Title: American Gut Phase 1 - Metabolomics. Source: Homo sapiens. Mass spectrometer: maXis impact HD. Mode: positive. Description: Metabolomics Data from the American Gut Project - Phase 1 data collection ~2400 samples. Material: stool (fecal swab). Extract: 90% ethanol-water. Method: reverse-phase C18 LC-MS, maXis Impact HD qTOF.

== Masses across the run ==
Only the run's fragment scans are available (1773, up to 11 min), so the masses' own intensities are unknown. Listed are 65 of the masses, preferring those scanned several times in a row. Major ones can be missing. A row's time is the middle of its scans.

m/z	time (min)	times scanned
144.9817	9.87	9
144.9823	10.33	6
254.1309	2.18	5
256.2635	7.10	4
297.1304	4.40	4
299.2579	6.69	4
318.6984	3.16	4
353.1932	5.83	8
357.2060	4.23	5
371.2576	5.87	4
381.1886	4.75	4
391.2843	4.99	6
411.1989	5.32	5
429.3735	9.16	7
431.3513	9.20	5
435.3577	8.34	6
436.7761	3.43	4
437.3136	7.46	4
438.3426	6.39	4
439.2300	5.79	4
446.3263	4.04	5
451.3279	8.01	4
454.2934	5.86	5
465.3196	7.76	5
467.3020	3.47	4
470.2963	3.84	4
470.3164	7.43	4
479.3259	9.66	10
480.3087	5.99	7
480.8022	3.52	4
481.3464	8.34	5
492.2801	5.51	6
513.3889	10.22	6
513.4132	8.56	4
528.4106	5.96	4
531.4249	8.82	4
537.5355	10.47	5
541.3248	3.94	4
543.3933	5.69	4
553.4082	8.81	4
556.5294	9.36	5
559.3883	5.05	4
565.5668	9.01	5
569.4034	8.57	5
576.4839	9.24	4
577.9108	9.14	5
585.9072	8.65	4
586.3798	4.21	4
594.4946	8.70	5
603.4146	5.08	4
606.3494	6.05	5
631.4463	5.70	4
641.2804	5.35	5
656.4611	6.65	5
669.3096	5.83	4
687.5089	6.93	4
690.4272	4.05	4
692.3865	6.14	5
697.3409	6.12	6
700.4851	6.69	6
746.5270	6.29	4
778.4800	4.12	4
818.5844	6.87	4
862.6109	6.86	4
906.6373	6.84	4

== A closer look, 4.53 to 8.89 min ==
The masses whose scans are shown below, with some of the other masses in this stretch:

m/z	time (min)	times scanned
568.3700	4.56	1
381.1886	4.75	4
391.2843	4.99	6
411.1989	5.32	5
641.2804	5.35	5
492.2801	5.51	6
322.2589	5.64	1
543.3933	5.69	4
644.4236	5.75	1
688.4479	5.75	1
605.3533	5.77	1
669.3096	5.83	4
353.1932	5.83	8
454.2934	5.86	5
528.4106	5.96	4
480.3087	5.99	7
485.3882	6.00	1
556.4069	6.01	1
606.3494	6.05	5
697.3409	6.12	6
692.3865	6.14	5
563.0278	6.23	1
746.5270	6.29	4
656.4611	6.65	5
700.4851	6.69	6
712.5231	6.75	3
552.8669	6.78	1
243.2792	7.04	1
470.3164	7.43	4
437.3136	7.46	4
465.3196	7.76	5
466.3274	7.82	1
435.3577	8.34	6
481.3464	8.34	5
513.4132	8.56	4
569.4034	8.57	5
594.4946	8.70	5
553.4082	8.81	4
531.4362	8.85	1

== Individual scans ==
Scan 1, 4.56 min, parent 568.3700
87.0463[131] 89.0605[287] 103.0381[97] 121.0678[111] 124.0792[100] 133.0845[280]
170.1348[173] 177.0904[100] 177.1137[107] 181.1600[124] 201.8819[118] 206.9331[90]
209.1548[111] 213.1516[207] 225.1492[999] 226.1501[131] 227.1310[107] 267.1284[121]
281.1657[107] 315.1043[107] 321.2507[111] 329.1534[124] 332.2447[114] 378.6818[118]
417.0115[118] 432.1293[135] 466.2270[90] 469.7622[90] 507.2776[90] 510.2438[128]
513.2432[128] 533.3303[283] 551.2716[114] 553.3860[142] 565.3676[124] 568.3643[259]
Precursor loses H2O + NH3 to 533.3303. By mass alone: 103.0381 C4H7O3+, 89.0605 C4H9O2+. Possible markers: 89.0605 (polyethylene glycol unit).

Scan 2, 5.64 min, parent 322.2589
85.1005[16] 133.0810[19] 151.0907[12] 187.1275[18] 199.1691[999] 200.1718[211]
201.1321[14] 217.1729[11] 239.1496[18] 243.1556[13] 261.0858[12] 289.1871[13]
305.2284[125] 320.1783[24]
Likely formula C16H32O5 ([M+NH4]+, ion C16H36NO5+). Much of the strong signal is not assigned to this ion.

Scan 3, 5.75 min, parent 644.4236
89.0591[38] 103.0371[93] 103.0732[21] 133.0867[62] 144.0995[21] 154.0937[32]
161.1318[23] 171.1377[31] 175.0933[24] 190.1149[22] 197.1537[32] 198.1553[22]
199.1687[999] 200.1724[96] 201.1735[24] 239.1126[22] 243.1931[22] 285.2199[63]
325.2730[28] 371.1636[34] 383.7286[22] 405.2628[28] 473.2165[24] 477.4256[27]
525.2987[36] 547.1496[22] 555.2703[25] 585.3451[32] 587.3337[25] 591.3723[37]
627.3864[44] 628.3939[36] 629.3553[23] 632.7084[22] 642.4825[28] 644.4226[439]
[M+NH4]+ of C30H58O13, probably CCCCCCCCCC(=O)OCCOCCOCCOCCOCCOCCOCCOCCOCCOCC(=O)O. Likely class: Carboxylic acids and derivatives.
Assigned peaks:
  644.4226 C30H62NO13+ precursor
  285.2199 C20H29O+
  199.1687 C12H23O2+
Ranked candidates for C30H58O13 [M+NH4]+:
  CCCCCCCCCC(=O)OCCOCCOCCOCCOCCOCCOCCOCCOCCOCC(=O)O (0.75)
  not listed (0.25)

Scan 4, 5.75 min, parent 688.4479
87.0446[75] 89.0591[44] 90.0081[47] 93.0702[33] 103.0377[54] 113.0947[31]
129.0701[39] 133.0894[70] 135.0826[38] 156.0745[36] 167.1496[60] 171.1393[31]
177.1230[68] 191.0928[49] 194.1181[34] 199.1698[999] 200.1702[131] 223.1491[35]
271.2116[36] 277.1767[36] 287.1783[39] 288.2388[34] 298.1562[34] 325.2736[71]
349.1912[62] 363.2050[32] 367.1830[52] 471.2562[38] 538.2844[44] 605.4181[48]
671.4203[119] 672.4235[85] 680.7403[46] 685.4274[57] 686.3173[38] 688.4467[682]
Best ion formula, uncertain: C32H66NO14+.
Assigned peaks:
  688.4467 C32H66NO14+ precursor
  671.4203 C32H63O14+
  325.2736 C20H37O3+
  199.1698 C12H23O2+
  89.0591 C4H9O2+
  87.0446 C4H7O2+
Ranked candidates for C32H62O14 [M+NH4]+:
  CCCCCCCCCC(=O)OCCOCCOCCOCCOCCOCCOCCOCCOCCOCCOCC(=O)O (0.11)
  CCCCCCCC(=O)OCCOCCOCCOCCOCCOCCOCCOCCOCCOCCOCCOC(C)=O (0.04)
  not listed (0.85)

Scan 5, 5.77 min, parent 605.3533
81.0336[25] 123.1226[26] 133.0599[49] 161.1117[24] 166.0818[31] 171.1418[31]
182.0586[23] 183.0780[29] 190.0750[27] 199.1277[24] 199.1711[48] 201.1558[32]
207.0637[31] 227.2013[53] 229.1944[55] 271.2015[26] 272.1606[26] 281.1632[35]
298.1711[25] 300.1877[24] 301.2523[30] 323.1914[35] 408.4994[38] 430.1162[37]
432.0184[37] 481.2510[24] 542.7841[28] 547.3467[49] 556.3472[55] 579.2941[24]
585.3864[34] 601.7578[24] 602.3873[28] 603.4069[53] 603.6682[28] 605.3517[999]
Best ion formula, uncertain: C28H54NaO12+. A better scan would help confirm this.

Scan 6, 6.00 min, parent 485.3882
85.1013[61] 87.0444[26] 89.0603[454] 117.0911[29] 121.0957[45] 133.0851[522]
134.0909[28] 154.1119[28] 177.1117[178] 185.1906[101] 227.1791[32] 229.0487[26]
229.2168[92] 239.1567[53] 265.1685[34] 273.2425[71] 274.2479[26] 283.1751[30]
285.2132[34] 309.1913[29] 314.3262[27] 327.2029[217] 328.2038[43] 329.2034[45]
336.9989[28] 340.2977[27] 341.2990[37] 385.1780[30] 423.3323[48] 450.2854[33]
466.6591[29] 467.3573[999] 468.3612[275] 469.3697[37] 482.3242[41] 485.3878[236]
Best ion formula, uncertain: C24H54NO8+. The selected precursor is its M+1 isotope peak.

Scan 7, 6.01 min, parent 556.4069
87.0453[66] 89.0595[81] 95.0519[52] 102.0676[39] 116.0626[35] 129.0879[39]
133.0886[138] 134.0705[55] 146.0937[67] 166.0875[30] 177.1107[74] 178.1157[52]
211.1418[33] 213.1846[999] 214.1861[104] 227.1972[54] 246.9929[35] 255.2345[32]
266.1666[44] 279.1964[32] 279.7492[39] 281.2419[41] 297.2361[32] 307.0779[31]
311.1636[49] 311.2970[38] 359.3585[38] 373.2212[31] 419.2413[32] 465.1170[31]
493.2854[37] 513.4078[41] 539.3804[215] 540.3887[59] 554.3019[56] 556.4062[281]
Likely formula C27H54O10 ([M+NH4]+, ion C27H58NO10+). A better scan would help confirm this.
Assigned peaks:
  556.4062 C27H58NO10+ precursor
  539.3804 C27H55O10+
  213.1846 C13H25O2+
  89.0595 C4H9O2+
Ranked candidates for C27H54O10 [M+NH4]+:
  CCCCCCCCCCC(=O)OCCOCCOCCOCCOCCOCCOCCOCCO (in silico) (0.15)
  not listed (0.85)

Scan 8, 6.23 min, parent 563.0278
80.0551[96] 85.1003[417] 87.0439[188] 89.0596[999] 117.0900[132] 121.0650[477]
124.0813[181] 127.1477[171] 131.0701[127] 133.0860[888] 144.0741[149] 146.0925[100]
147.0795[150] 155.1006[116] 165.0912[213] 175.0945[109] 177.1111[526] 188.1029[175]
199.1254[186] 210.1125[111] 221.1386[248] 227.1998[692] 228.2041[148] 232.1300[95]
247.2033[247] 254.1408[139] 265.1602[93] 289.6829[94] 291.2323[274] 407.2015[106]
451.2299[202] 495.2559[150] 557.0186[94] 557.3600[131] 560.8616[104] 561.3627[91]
By mass alone: 127.1477 C9H19+, 121.0650 C8H9O+, 89.0596 C4H9O2+, 87.0439 C4H7O2+, 85.1003 C6H13+. Possible markers: 89.0596 (polyethylene glycol unit).

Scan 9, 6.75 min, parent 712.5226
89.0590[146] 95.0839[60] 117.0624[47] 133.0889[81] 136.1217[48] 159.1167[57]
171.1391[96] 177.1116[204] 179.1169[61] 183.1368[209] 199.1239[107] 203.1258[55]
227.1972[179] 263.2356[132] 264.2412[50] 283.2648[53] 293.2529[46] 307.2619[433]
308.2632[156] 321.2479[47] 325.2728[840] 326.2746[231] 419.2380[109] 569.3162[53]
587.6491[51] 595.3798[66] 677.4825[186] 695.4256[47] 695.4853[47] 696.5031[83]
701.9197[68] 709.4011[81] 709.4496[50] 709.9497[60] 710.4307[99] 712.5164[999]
Best ion formula, uncertain: C36H74NO12+.
Assigned peaks:
  712.5164 C36H74NO12+ precursor
  677.4825 C36H69O11+
  325.2728 C20H37O3+
  307.2619 C20H35O2+
  263.2356 C18H31O+
  183.1368 C11H19O2+
  159.1167 C12H15+
  89.0590 C4H9O2+
Ranked candidates for C36H70O12 [M+NH4]+:
  CCCCCCC(O)CC=CCCCCCCCC(=O)OCCOCCOCCOCCOCCOCCOCCOCCOCCO (in silico) (0.16)
  not listed (0.84)

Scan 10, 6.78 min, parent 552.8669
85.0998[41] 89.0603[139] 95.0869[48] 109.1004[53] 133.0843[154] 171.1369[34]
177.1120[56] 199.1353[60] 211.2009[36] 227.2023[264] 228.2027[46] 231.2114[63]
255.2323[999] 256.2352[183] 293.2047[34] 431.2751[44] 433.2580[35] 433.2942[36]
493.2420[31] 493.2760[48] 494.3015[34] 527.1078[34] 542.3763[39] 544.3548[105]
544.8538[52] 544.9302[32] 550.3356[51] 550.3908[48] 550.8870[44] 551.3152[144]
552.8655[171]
By mass alone: 109.1004 C8H13+, 89.0603 C4H9O2+.

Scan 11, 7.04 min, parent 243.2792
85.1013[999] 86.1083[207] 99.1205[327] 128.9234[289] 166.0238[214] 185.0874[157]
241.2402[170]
By mass alone: 85.1013 C6H13+.

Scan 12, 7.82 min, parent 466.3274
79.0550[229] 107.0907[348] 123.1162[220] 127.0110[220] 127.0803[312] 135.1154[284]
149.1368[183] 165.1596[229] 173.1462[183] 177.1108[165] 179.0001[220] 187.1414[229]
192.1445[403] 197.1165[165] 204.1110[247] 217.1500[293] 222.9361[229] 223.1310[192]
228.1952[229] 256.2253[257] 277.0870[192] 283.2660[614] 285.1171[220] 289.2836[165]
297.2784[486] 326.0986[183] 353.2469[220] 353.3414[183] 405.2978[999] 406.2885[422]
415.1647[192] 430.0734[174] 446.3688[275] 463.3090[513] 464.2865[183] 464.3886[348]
By mass alone: 123.1162 C9H15+, 79.0550 C6H7+.

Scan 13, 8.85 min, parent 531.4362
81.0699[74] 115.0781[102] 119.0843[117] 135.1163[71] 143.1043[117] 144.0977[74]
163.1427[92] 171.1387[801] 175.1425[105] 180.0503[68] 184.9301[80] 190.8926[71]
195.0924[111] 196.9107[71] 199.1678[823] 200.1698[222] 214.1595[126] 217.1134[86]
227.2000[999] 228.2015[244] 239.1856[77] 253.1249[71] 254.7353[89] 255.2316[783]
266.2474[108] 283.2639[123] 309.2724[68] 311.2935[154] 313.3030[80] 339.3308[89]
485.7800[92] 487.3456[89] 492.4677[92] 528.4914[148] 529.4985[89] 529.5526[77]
By mass alone: 171.1387 C10H19O2+, 135.1163 C10H15+, 81.0699 C6H9+. Candidate ion formulas, none certain: C29H59N2O6+, score 0.34.

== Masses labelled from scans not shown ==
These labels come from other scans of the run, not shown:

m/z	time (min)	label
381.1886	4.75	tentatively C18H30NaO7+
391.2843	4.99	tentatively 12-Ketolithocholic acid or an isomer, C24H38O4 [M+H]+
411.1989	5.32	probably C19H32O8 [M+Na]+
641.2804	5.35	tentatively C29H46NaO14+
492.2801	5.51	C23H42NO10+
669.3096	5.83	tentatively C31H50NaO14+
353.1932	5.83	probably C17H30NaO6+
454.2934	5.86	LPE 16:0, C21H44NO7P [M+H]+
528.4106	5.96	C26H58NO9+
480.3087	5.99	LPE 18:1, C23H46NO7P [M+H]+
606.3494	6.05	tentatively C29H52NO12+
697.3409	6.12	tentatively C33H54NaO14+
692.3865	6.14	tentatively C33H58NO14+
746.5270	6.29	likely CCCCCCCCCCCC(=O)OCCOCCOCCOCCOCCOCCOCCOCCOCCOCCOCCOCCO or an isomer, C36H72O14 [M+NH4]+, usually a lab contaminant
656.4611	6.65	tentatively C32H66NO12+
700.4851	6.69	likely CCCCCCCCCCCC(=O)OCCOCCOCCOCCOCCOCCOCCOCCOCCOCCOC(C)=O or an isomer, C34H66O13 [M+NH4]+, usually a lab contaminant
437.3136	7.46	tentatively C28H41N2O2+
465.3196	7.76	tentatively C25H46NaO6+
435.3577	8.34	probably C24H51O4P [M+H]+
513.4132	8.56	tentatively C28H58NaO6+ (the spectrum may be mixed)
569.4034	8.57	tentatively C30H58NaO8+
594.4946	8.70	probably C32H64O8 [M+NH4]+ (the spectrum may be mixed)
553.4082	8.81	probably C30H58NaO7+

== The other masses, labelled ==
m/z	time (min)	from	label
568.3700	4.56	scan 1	unassigned
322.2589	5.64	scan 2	probably C16H32O5 [M+NH4]+ (the spectrum may be mixed)
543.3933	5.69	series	likely a PEG-type polymer or detergent, in a series with steps of C2H4O
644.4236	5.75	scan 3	likely CCCCCCCCCC(=O)OCCOCCOCCOCCOCCOCCOCCOCCOCCOCC(=O)O, C30H58O13 [M+NH4]+, usually a lab contaminant
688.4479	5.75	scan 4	tentatively C32H66NO14+
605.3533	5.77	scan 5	tentatively C28H54NaO12+
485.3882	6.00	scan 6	perhaps an isotope peak of C24H54NO8+
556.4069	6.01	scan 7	probably C27H54O10 [M+NH4]+
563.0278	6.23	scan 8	unassigned
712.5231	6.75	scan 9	tentatively C36H74NO12+
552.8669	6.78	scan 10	unassigned
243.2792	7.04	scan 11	unassigned
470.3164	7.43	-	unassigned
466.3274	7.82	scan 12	unassigned
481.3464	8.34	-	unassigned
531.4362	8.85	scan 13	unassigned